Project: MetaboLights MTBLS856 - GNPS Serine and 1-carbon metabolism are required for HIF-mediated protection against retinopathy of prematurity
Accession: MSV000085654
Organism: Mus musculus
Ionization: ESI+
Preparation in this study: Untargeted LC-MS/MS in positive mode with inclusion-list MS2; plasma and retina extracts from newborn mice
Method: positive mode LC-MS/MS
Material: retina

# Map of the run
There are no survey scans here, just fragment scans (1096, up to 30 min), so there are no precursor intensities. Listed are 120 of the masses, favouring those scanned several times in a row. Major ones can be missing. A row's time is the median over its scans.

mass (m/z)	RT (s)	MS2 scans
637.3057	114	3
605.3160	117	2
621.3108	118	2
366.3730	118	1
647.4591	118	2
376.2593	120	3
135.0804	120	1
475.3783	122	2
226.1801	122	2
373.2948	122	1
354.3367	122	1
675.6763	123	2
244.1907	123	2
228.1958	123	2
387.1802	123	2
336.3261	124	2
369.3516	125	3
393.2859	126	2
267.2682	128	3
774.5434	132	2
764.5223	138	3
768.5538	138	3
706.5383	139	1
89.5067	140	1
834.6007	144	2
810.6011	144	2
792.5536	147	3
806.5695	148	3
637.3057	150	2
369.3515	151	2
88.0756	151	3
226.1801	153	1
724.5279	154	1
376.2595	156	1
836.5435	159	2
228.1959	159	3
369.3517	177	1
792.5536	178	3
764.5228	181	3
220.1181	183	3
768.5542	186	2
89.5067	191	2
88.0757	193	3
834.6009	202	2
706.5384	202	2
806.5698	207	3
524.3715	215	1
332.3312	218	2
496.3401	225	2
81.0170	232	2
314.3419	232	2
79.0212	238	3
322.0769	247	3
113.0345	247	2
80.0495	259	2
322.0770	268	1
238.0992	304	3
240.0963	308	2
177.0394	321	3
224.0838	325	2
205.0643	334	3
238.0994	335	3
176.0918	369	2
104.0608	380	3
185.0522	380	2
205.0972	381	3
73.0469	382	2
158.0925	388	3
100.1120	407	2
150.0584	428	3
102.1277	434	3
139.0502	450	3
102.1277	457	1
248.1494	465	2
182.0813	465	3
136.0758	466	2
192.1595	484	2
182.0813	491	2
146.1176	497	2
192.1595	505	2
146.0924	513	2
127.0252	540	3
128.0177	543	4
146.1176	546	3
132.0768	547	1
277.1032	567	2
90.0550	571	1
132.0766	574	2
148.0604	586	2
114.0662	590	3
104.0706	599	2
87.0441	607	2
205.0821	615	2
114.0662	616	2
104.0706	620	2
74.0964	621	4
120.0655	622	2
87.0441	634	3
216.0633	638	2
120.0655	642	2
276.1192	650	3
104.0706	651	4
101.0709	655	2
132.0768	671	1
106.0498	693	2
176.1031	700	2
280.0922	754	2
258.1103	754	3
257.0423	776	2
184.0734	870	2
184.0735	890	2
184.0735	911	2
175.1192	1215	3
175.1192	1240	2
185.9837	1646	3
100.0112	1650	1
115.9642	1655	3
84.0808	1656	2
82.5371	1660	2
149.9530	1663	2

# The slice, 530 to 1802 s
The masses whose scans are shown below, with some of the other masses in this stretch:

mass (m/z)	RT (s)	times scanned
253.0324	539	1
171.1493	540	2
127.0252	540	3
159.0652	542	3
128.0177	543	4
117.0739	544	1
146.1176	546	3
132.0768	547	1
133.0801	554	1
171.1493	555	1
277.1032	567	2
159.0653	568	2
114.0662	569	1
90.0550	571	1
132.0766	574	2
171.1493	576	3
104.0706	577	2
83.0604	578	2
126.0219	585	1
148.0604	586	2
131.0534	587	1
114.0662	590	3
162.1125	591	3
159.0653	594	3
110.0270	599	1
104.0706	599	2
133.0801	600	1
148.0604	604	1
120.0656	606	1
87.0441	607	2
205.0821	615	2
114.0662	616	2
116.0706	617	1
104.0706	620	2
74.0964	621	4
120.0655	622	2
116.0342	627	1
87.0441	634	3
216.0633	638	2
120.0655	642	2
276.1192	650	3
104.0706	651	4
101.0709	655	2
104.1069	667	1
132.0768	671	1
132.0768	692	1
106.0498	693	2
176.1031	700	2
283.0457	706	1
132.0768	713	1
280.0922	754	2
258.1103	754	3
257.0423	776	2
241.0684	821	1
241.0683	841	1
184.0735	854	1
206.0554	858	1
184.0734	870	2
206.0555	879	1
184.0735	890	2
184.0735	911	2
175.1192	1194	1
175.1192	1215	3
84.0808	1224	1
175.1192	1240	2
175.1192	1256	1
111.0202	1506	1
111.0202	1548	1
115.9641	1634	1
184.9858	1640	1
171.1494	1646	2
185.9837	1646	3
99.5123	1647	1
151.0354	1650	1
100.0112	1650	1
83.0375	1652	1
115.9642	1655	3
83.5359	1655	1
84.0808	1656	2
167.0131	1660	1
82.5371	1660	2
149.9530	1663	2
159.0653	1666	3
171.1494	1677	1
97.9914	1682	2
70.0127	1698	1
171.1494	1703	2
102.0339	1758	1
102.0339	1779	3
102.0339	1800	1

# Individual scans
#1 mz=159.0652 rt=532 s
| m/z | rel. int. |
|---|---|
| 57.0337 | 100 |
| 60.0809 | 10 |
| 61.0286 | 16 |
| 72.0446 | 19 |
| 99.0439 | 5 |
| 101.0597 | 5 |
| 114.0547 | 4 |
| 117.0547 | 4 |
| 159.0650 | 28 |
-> Composition C7H11O4+; not identified further. (p = 1.00).
Annotated peaks: 57.0337 C3H5O+ loss of C4H6O3 | 61.0286 C2H5O2+ loss of C5H6O2 | 99.0439 C5H7O2+ loss of C2H4O2 | 101.0597 C5H9O2+ loss of C2H2O2 | 117.0547 C5H9O3+ loss of C2H2O | 159.0650 C7H11O4+ precursor

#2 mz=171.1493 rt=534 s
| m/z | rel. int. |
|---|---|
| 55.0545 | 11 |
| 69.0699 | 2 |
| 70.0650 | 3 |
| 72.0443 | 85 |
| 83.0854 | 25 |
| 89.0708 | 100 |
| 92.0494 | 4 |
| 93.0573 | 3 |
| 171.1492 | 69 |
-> C9H19N2O+; most likely C9H18N2O as [M+H]+. No structure assigned. (p = 0.91).
Annotated peaks: 55.0545 C4H7+ loss of C5H12N2O | 72.0443 C3H6NO+ loss of C6H13N | 83.0854 C6H11+ loss of C3H8N2O | 89.0708 C3H9N2O+ loss of C6H10 | 92.0494 C6H6N+ | 171.1492 C9H19N2O+ precursor
Chance of each structure for C9H18N2O [M+H]+: 3-Cyclohexyl-1,1-dimethylurea, CN(C)C(=O)NC1CCCCC1: 28% | other: 72%

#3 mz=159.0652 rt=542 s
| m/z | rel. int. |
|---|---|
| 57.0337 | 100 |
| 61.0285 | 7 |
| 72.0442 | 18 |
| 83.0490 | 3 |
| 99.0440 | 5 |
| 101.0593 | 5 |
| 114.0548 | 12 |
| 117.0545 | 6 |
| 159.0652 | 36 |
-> Composition C7H11O4+; not identified further. (p = 1.00).
Annotated peaks: 57.0337 C3H5O+ loss of C4H6O3 | 61.0285 C2H5O2+ loss of C5H6O2 | 99.0440 C5H7O2+ loss of C2H4O2 | 101.0593 C5H9O2+ loss of C2H2O2 | 117.0545 C5H9O3+ loss of C2H2O | 159.0652 C7H11O4+ precursor

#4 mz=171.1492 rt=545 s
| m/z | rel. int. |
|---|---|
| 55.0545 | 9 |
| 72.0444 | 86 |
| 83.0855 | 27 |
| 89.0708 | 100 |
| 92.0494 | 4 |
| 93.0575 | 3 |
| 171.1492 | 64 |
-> C9H19N2O+; most likely C9H18N2O as [M+H]+. No structure assigned. (p = 0.90).
Annotated peaks: 55.0545 C4H7+ loss of C5H12N2O | 72.0444 C3H6NO+ loss of C6H13N | 83.0855 C6H11+ loss of C3H8N2O | 89.0708 C3H9N2O+ loss of C6H10 | 92.0494 C6H6N+ | 171.1492 C9H19N2O+ precursor
Chance of each structure for C9H18N2O [M+H]+: 3-Cyclohexyl-1,1-dimethylurea, CN(C)C(=O)NC1CCCCC1: 28% | other: 72%

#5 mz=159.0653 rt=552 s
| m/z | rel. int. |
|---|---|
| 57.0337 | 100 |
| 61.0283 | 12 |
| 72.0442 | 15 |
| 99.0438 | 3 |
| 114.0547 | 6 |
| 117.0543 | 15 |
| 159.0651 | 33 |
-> Composition C7H11O4+; not identified further. (p = 1.00).
Annotated peaks: 57.0337 C3H5O+ loss of C4H6O3 | 61.0283 C2H5O2+ loss of C5H6O2 | 117.0543 C5H9O3+ loss of C2H2O | 159.0651 C7H11O4+ precursor

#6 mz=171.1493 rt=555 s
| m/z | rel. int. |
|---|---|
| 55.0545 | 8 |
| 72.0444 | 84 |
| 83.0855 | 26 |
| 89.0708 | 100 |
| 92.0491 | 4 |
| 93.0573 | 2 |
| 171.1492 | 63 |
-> C9H19N2O+; most likely C9H18N2O as [M+H]+. No structure assigned. (p = 0.90).
Annotated peaks: 55.0545 C4H7+ loss of C5H12N2O | 72.0444 C3H6NO+ loss of C6H13N | 83.0855 C6H11+ loss of C3H8N2O | 89.0708 C3H9N2O+ loss of C6H10 | 171.1492 C9H19N2O+ precursor
Chance of each structure for C9H18N2O [M+H]+: 3-Cyclohexyl-1,1-dimethylurea, CN(C)C(=O)NC1CCCCC1: 28% | other: 72%

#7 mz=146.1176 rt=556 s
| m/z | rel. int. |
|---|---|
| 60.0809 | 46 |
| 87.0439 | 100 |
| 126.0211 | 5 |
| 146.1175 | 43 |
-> Composition C7H16NO2+; not identified further. (p = 1.00).
Annotated peaks: 60.0809 C3H10N+ loss of C4H6O2 | 87.0439 C4H7O2+ loss of C3H9N | 146.1175 C7H16NO2+ precursor

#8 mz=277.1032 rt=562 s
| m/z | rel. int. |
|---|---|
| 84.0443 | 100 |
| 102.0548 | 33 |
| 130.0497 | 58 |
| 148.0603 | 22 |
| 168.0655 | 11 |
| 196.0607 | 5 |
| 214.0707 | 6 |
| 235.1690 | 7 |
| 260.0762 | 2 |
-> [M+H]+, C10H16N2O7, NC(CCC(=O)NC(CCC(=O)O)C(=O)O)C(=O)O, .gamma.-Glutamyl-L-glutamic Acid [level 2] No standard was run, so an isomer is possible.
Annotated peaks: 84.0443 C4H6NO+ loss of C6H11NO6 | 102.0548 C4H8NO2+ (piece *CCC(N)C(=O)O) | 130.0497 C5H8NO3+ (piece *C(=O)CCC(N)C(=O)O) | 148.0603 C5H10NO4+ (piece *NC(CCC(=O)O)C(=O)O) | 168.0655 C8H10NO3+ loss of C2H7NO4 | 196.0607 C9H10NO4+ | 214.0707 C9H12NO5+ loss of CH5NO2 | 260.0762 C10H14NO7+ loss of NH3

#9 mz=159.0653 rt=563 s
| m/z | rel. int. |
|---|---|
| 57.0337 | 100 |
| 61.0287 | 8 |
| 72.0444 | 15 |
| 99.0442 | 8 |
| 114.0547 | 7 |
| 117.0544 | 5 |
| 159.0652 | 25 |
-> Composition C7H11O4+; not identified further. (p = 1.00).
Annotated peaks: 57.0337 C3H5O+ loss of C4H6O3 | 61.0287 C2H5O2+ loss of C5H6O2 | 99.0442 C5H7O2+ loss of C2H4O2 | 117.0544 C5H9O3+ loss of C2H2O | 159.0652 C7H11O4+ precursor

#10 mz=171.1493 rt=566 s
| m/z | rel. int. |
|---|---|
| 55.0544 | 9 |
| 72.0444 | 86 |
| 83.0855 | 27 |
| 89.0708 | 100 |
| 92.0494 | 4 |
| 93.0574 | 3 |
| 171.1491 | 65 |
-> C9H19N2O+; most likely C9H18N2O as [M+H]+. No structure assigned. (p = 0.90).
Annotated peaks: 55.0544 C4H7+ loss of C5H12N2O | 72.0444 C3H6NO+ loss of C6H13N | 83.0855 C6H11+ loss of C3H8N2O | 89.0708 C3H9N2O+ loss of C6H10 | 92.0494 C6H6N+ | 171.1491 C9H19N2O+ precursor
Chance of each structure for C9H18N2O [M+H]+: 3-Cyclohexyl-1,1-dimethylurea, CN(C)C(=O)NC1CCCCC1: 28% | other: 72%

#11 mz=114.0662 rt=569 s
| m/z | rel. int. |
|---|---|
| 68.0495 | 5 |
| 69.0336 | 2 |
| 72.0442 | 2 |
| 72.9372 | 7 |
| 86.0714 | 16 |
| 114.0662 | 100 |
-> C4H8N3O+; most likely C4H7N3O as [M+H]+. No structure assigned. (p = 0.98).
Annotated peaks: 72.0442 C3H6NO+ loss of CH2N2 | 86.0714 C3H8N3+ loss of CO | 114.0662 C4H8N3O+ precursor
Chance of each structure for C4H7N3O [M+H]+: Creatinine, CN1CC(=O)NC1=N: 27% | other: 73%

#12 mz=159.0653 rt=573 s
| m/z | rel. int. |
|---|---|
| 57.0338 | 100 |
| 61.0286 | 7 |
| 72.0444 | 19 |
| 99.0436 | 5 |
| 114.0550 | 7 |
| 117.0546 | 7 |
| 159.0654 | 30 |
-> Composition C7H11O4+; not identified further. (p = 1.00).
Annotated peaks: 57.0338 C3H5O+ loss of C4H6O3 | 61.0286 C2H5O2+ loss of C5H6O2 | 99.0436 C5H7O2+ loss of C2H4O2 | 117.0546 C5H9O3+ loss of C2H2O | 159.0654 C7H11O4+ precursor

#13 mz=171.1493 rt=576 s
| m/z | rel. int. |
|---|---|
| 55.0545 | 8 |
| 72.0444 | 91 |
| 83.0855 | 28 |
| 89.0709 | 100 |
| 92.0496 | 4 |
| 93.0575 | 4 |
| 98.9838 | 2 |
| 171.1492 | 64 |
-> C9H19N2O+; most likely C9H18N2O as [M+H]+. No structure assigned. (p = 0.90).
Annotated peaks: 55.0545 C4H7+ loss of C5H12N2O | 72.0444 C3H6NO+ loss of C6H13N | 83.0855 C6H11+ loss of C3H8N2O | 89.0709 C3H9N2O+ loss of C6H10 | 171.1492 C9H19N2O+ precursor
Chance of each structure for C9H18N2O [M+H]+: 3-Cyclohexyl-1,1-dimethylurea, CN(C)C(=O)NC1CCCCC1: 28% | other: 72%

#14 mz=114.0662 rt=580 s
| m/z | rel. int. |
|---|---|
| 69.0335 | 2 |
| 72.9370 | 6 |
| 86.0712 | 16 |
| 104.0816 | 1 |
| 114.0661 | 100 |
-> C4H8N3O+; most likely C4H7N3O as [M+H]+. No structure assigned. (p = 0.93).
Annotated peaks: 86.0712 C3H8N3+ loss of CO | 114.0661 C4H8N3O+ precursor
Chance of each structure for C4H7N3O [M+H]+: Creatinine, Cn1cc(O)nc1N: 15% | other: 85%

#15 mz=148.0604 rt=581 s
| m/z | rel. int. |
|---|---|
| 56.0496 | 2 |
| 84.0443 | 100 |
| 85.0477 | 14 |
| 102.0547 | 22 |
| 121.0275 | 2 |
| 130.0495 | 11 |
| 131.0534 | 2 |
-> Neutral formula C5H9NO4 ([M+H]+); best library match glutamic acid, SMILES C(CC(N)C(=O)O)C(=O)O. Stereochemistry is not determined.
Annotated peaks: 56.0496 C3H6N+ loss of C2H4O4 | 84.0443 C4H6NO+ loss of CH2O2 + H2O | 102.0547 C4H8NO2+ loss of CH2O2 | 130.0495 C5H8NO3+ loss of H2O

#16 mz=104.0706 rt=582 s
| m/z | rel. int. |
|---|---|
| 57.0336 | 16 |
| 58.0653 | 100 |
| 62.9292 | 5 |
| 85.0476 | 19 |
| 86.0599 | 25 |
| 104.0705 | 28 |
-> C4H10NO2+; most likely C4H9NO2 as [M+H]+. No structure assigned. (p = 0.80).
Annotated peaks: 57.0336 C3H5O+ loss of CH5NO | 58.0653 C3H8N+ loss of CH2O2 | 86.0599 C4H8NO+ loss of H2O | 104.0705 C4H10NO2+ precursor
Chance of each structure for C4H9NO2 [M+H]+: 2-(dimethylamino)-2-hydroxyacetaldehyde, CN(C)C(O)C=O: 6% | 3-aminoisobutanoic acid, CC(CN)C(=O)O: 5% | 1-amino-1-hydroxybutan-2-one, CCC(=O)C(N)O: 5% | Dimethylglycine, CN(C)CC(=O)O: 3% | other: 81%

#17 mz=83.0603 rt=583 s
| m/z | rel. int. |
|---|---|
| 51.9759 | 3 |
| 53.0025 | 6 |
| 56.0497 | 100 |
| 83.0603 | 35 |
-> C4H7N2+; most likely C4H6N2 as [M+H]+. No structure assigned. (p = 0.99).
Annotated peaks: 56.0497 C3H6N+ loss of HCN | 83.0603 C4H7N2+ precursor
Chance of each structure for C4H6N2 [M+H]+: Fomepizole, Cc1cn[nH]c1: 47% | 1-Methylimidazole, Cn1ccnc1: 8% | 4-methylimidazole, Cc1cnc[nH]1: 6% | other: 39%

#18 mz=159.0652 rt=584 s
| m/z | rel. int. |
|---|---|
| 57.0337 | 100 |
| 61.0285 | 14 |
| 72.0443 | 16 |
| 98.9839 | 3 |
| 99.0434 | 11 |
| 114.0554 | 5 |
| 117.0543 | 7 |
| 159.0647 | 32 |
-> Composition C7H11O4+; not identified further. (p = 1.00).
Annotated peaks: 57.0337 C3H5O+ loss of C4H6O3 | 61.0285 C2H5O2+ loss of C5H6O2 | 99.0434 C5H7O2+ loss of C2H4O2 | 117.0543 C5H9O3+ loss of C2H2O | 159.0647 C7H11O4+ precursor

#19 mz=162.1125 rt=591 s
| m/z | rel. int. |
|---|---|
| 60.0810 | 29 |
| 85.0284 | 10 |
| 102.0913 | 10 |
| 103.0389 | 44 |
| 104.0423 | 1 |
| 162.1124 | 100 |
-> Composition C7H16NO3+; not identified further. (p = 1.00).
Annotated peaks: 60.0810 C3H10N+ loss of C4H6O3 | 85.0284 C4H5O2+ | 102.0913 C5H12NO+ loss of C2H4O2 | 103.0389 C4H7O3+ loss of C3H9N | 162.1124 C7H16NO3+ precursor

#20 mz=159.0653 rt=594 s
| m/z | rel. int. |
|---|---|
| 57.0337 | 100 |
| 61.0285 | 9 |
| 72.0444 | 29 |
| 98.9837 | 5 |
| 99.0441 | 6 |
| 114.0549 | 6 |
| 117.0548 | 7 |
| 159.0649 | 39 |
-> Composition C7H11O4+; not identified further. (p = 1.00).
Annotated peaks: 57.0337 C3H5O+ loss of C4H6O3 | 61.0285 C2H5O2+ loss of C5H6O2 | 99.0441 C5H7O2+ loss of C2H4O2 | 117.0548 C5H9O3+ loss of C2H2O | 159.0649 C7H11O4+ precursor

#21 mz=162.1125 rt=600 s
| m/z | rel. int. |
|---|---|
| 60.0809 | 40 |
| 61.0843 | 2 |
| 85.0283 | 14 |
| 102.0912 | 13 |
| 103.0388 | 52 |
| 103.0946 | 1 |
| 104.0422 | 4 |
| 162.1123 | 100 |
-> Composition C7H16NO3+; not identified further. (p = 1.00).
Annotated peaks: 60.0809 C3H10N+ loss of C4H6O3 | 85.0283 C4H5O2+ | 102.0912 C5H12NO+ loss of C2H4O2 | 103.0388 C4H7O3+ loss of C3H9N | 162.1123 C7H16NO3+ precursor

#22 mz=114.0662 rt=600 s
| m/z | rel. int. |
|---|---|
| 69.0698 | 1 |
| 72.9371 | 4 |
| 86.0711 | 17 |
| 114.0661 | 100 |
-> C4H8N3O+; most likely C4H7N3O as [M+H]+. No structure assigned. (p = 0.98).
Annotated peaks: 86.0711 C3H8N3+ loss of CO | 114.0661 C4H8N3O+ precursor
Chance of each structure for C4H7N3O [M+H]+: Creatinine, CN1CC(=O)NC1=N: 11% | other: 89%

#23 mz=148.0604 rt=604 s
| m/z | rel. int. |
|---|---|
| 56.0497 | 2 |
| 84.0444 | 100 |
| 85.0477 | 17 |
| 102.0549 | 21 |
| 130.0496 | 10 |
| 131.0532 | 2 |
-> [M+H]+ of glutamic acid (C5H9NO4); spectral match. NC(CCC(=O)O)C(=O)O.
Annotated peaks: 56.0497 C3H6N+ loss of C2H4O4 | 84.0444 C4H6NO+ loss of CH2O2 + H2O | 102.0549 C4H8NO2+ loss of CH2O2 | 130.0496 C5H8NO3+ loss of H2O

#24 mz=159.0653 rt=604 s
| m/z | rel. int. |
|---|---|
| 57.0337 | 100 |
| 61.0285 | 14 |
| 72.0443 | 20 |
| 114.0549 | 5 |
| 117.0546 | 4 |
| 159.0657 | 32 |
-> Composition C7H11O4+; not identified further. (p = 1.00).
Annotated peaks: 57.0337 C3H5O+ loss of C4H6O3 | 61.0285 C2H5O2+ loss of C5H6O2 | 159.0657 C7H11O4+ precursor

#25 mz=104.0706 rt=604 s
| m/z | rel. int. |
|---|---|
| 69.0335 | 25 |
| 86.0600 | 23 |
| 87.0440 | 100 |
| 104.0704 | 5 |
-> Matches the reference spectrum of gamma-Aminobutyric acid. Formula C4H9NO2, ion [M+H]+, structure NCCCC(=O)O. Ambiguous: 3-aminoisobutanoic acid (CC(CN)C(=O)O) fits too.
Annotated peaks: 69.0335 C4H5O+ loss of H2O + NH3 | 86.0600 C4H8NO+ loss of H2O | 87.0440 C4H7O2+ loss of NH3 | 104.0704 C4H10NO2+ precursor

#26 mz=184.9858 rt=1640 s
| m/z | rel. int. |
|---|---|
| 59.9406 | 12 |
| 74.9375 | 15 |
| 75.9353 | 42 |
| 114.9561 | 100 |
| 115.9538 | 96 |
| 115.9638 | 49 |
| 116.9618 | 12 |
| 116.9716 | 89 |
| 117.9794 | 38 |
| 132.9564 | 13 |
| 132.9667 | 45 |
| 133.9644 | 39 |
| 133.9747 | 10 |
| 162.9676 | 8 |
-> Likely inorganic or metal-containing ion. (p = 0.80)

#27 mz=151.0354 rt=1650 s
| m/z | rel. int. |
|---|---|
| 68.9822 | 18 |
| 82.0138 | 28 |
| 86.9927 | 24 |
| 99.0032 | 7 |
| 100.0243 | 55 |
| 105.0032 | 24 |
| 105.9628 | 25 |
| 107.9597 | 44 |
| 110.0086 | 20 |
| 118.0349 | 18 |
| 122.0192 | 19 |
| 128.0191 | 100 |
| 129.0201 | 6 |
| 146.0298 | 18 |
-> Reads as magnesium adduct ion (MgC5H7N2O2+). (p = 0.79)

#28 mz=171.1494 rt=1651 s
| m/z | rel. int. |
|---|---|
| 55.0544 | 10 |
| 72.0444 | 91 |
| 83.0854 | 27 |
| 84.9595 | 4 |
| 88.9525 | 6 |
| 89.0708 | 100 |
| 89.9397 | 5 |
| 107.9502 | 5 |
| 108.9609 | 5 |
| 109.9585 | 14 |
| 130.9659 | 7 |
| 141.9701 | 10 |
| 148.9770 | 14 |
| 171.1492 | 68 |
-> Tentatively 3-Cyclohexyl-1,1-dimethylurea, CN(C)C(=O)NC1CCCCC1 (C9H18N2O, [M+H]+). (p = 0.55).
Annotated peaks: 55.0544 C4H7+ loss of C5H12N2O | 72.0444 C3H6NO+ loss of C6H13N | 83.0854 C6H11+ loss of C3H8N2O | 89.0708 C3H9N2O+ loss of C6H10 | 171.1492 C9H19N2O+ precursor
Chance of each structure for C9H18N2O [M+H]+: 3-Cyclohexyl-1,1-dimethylurea, CN(C)C(=O)NC1CCCCC1: 55% | other: 45%

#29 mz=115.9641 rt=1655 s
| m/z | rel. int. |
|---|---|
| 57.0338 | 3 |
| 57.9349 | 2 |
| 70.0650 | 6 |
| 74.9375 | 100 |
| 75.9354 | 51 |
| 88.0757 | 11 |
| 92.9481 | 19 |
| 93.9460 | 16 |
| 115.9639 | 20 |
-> Likely inorganic or metal-containing ion. (p = 0.80)

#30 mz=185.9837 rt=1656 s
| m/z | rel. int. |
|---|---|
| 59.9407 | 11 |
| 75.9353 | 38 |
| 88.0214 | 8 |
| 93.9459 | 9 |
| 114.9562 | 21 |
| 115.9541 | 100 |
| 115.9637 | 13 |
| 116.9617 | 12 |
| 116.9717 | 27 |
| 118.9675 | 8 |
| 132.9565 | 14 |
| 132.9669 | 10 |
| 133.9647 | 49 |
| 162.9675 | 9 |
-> Likely inorganic or metal-containing ion. (p = 0.80)

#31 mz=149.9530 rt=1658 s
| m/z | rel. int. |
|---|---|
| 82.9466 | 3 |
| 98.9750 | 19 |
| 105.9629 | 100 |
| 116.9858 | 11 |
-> Likely inorganic or metal-containing ion. (p = 0.80)

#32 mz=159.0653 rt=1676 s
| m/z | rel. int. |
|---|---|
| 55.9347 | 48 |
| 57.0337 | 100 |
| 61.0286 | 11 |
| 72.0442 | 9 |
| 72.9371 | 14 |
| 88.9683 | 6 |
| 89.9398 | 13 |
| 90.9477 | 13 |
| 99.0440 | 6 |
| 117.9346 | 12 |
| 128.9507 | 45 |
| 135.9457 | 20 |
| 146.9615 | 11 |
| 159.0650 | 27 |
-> Ion formula probably C7H11O4+. Much of the strong signal is not assigned to this ion.

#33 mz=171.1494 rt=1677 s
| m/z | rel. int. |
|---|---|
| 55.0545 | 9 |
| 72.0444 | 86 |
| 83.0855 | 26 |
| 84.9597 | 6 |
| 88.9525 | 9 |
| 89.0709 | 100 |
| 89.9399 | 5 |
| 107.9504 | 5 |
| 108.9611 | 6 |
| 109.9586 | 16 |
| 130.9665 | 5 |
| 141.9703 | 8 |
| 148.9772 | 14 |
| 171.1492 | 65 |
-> Tentatively 3-Cyclohexyl-1,1-dimethylurea, CN(C)C(=O)NC1CCCCC1 (C9H18N2O, [M+H]+). A better scan would help confirm this. (p = 0.51).
Annotated peaks: 55.0545 C4H7+ loss of C5H12N2O | 72.0444 C3H6NO+ loss of C6H13N | 83.0855 C6H11+ loss of C3H8N2O | 89.0709 C3H9N2O+ loss of C6H10 | 171.1492 C9H19N2O+ precursor
Chance of each structure for C9H18N2O [M+H]+: 3-Cyclohexyl-1,1-dimethylurea, CN(C)C(=O)NC1CCCCC1: 51% | other: 49%

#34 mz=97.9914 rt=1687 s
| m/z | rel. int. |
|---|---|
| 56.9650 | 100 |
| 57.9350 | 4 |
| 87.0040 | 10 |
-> Likely inorganic or metal-containing ion. A better scan would help confirm this. (p = 0.78)

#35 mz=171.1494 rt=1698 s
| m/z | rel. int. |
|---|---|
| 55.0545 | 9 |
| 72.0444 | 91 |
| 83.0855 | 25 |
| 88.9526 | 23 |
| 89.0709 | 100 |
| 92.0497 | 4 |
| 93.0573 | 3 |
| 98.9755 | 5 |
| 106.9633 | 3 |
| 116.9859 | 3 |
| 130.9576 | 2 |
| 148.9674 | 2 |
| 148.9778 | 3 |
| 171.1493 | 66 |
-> C9H19N2O+; most likely C9H18N2O as [M+H]+. No structure assigned. (p = 0.88).
Annotated peaks: 55.0545 C4H7+ loss of C5H12N2O | 72.0444 C3H6NO+ loss of C6H13N | 83.0855 C6H11+ loss of C3H8N2O | 89.0709 C3H9N2O+ loss of C6H10 | 171.1493 C9H19N2O+ precursor
Chance of each structure for C9H18N2O [M+H]+: 3-Cyclohexyl-1,1-dimethylurea, CN(C)C(=O)NC1CCCCC1: 40% | other: 60%

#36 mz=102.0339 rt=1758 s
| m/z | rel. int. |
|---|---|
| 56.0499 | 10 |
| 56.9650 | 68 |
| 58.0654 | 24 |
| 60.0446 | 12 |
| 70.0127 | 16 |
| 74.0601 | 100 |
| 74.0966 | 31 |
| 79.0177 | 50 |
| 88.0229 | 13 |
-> Unknown.

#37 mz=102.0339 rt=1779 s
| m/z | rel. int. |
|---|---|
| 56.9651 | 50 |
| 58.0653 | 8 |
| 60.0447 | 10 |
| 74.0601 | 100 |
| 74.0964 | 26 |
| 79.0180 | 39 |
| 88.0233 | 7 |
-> No confident match or formula.

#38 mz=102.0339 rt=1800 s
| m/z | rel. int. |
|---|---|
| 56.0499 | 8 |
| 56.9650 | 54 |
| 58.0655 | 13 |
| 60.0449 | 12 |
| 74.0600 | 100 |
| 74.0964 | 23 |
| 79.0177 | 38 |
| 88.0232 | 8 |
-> No confident match or formula.

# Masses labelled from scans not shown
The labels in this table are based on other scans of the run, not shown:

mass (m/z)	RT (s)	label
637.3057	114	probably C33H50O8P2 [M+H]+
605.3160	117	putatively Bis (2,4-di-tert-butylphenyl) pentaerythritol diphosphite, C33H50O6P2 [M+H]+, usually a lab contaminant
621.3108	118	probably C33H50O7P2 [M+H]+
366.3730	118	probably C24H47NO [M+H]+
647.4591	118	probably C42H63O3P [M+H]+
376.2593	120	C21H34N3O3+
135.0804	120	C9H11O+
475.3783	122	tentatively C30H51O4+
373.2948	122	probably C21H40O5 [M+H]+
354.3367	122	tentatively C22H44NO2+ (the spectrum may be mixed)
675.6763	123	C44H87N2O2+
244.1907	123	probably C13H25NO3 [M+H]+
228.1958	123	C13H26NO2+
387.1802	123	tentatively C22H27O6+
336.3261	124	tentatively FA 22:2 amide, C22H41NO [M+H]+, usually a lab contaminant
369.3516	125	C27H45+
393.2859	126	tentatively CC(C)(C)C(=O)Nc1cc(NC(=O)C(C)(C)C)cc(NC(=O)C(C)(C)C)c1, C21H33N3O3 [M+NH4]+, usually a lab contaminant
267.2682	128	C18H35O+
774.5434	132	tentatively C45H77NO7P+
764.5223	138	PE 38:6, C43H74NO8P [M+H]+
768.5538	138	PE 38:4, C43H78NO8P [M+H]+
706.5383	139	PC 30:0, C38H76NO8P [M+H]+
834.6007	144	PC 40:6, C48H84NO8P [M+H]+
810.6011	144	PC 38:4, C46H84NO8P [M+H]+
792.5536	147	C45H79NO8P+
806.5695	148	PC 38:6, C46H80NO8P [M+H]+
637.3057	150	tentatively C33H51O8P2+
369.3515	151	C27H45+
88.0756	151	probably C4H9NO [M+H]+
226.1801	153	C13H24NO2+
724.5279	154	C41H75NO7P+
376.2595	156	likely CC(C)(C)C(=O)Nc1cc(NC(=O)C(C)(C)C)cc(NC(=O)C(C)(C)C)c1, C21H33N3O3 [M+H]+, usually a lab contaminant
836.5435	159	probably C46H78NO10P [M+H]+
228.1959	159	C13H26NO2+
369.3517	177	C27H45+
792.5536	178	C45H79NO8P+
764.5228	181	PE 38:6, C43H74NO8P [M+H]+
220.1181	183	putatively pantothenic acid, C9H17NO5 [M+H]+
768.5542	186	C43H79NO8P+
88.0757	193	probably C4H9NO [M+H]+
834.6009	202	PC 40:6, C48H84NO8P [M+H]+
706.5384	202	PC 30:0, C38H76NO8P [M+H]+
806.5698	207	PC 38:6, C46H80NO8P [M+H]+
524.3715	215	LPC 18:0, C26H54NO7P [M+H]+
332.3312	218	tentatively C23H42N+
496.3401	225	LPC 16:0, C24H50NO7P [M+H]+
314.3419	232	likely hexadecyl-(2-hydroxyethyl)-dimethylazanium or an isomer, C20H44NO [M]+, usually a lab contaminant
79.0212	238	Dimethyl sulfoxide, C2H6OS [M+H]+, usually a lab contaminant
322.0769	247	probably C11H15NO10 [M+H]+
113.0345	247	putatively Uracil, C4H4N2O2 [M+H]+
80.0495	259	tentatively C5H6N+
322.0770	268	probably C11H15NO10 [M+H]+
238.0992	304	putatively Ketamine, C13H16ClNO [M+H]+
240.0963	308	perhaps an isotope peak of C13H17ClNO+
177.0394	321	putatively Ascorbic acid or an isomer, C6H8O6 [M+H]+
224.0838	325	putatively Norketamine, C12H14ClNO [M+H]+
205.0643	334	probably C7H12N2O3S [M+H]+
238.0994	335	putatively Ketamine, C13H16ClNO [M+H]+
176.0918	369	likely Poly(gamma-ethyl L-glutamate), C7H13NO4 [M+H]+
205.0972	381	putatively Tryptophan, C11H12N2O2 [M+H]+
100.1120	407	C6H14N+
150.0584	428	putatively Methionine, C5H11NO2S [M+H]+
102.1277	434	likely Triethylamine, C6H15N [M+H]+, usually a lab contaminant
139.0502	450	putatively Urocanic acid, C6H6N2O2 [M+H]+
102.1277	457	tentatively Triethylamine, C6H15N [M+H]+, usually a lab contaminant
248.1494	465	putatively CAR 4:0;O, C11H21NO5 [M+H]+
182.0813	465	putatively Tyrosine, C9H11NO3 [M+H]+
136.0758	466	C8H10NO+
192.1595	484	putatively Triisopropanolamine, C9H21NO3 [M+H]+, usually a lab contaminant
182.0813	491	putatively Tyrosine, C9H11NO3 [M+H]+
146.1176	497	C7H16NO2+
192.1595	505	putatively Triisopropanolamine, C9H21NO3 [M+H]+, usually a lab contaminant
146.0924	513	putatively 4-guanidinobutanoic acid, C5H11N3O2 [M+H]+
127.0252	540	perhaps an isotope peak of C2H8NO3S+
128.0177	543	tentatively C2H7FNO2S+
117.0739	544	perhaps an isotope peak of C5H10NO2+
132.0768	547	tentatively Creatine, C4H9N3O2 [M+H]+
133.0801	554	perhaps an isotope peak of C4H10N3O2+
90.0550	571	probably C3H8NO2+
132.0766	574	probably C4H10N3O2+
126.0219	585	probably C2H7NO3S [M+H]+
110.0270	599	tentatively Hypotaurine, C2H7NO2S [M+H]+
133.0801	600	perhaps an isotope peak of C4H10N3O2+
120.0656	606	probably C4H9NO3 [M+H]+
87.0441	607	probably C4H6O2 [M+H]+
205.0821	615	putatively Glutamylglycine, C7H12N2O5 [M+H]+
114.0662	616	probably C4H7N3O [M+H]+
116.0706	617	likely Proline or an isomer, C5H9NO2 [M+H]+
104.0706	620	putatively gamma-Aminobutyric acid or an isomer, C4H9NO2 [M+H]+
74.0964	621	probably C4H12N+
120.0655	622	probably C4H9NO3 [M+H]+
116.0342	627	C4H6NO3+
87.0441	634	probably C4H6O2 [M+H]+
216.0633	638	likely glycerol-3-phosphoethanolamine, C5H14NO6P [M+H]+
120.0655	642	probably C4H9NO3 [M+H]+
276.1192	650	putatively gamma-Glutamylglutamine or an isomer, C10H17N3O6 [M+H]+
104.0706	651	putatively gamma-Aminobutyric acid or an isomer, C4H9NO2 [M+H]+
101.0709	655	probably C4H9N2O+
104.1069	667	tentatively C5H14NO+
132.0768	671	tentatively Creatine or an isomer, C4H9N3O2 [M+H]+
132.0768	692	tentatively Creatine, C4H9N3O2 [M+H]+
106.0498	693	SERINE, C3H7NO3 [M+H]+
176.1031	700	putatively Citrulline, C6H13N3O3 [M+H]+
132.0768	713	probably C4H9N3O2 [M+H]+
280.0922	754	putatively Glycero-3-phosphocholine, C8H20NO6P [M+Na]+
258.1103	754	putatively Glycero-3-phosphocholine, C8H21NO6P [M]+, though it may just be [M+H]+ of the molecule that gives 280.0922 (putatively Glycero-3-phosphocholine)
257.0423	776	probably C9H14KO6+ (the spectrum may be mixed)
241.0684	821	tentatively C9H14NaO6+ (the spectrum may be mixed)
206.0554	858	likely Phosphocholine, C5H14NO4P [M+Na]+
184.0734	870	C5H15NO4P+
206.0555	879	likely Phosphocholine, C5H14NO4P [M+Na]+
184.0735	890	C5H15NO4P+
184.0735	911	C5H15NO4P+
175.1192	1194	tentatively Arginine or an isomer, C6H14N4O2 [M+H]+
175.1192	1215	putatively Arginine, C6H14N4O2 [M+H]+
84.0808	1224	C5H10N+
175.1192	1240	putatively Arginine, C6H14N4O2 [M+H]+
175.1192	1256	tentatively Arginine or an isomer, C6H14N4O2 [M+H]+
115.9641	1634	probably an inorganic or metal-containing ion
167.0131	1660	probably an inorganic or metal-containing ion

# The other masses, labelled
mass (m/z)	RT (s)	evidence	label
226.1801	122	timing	probably [M+H-H2O]+ of the molecule that gives 244.1907 (C13H25NO3)
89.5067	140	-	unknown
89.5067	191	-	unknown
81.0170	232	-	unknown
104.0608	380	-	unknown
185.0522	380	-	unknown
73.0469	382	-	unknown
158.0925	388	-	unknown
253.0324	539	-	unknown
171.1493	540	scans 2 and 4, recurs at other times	probably C9H18N2O [M+H]+ (perhaps background, or a peak's tail)
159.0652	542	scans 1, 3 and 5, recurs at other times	C7H11O4+ (perhaps background, or a peak's tail)
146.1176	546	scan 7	C7H16NO2+
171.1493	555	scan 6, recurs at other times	probably C9H18N2O [M+H]+ (perhaps background, or a peak's tail)
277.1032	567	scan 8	putatively .gamma.-Glutamyl-L-glutamic Acid, C10H16N2O7 [M+H]+
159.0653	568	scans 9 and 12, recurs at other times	C7H11O4+ (perhaps background, or a peak's tail)
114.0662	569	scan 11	probably C4H7N3O [M+H]+
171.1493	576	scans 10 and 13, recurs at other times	probably C9H18N2O [M+H]+ (perhaps background, or a peak's tail)
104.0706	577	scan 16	probably C4H9NO2 [M+H]+
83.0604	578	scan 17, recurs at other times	probably C4H6N2 [M+H]+ (perhaps background, or a peak's tail)
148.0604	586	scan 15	putatively glutamic acid, C5H9NO4 [M+H]+
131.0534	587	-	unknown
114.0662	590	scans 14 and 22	probably C4H7N3O [M+H]+
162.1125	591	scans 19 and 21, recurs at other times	C7H16NO3+ (perhaps background, or a peak's tail)
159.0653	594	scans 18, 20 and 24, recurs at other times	C7H11O4+ (perhaps background, or a peak's tail)
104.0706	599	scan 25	putatively gamma-Aminobutyric acid or an isomer, C4H9NO2 [M+H]+
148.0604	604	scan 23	putatively glutamic acid, C5H9NO4 [M+H]+
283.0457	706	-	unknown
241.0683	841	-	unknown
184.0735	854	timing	probably [M+H]+ of the molecule that gives 206.0554 (likely Phosphocholine)
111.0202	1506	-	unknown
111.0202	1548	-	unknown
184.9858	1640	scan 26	probably an inorganic or metal-containing ion
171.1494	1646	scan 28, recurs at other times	tentatively 3-Cyclohexyl-1,1-dimethylurea, C9H18N2O [M+H]+ (perhaps background, or a peak's tail)
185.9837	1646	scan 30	probably an inorganic or metal-containing ion
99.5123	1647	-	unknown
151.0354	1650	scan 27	probably a magnesium adduct ion
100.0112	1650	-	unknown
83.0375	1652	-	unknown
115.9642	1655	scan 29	probably an inorganic or metal-containing ion
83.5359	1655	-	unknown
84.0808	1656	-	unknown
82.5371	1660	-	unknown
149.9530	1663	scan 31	probably an inorganic or metal-containing ion
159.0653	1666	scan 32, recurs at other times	tentatively C7H11O4+ (the spectrum may be mixed) (perhaps background, or a peak's tail)
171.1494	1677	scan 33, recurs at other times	tentatively 3-Cyclohexyl-1,1-dimethylurea, C9H18N2O [M+H]+ (perhaps background, or a peak's tail)
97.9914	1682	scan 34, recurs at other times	probably an inorganic or metal-containing ion (perhaps background, or a peak's tail)
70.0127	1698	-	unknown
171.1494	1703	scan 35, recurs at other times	probably C9H18N2O [M+H]+ (perhaps background, or a peak's tail)
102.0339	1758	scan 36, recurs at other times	unknown (perhaps background, or a peak's tail)
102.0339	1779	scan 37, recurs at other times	unknown (perhaps background, or a peak's tail)
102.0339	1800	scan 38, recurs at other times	unknown (perhaps background, or a peak's tail)

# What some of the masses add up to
- At 123 s, 2 masses probably come from one molecule, C13H25NO3: 244.1907 [M+H]+ and 226.1801 [M+H-H2O]+.
- At 858 s, 2 masses probably come from one molecule, likely Phosphocholine (C5H14NO4P): 206.0554 [M+Na]+ and 184.0735 [M+H]+.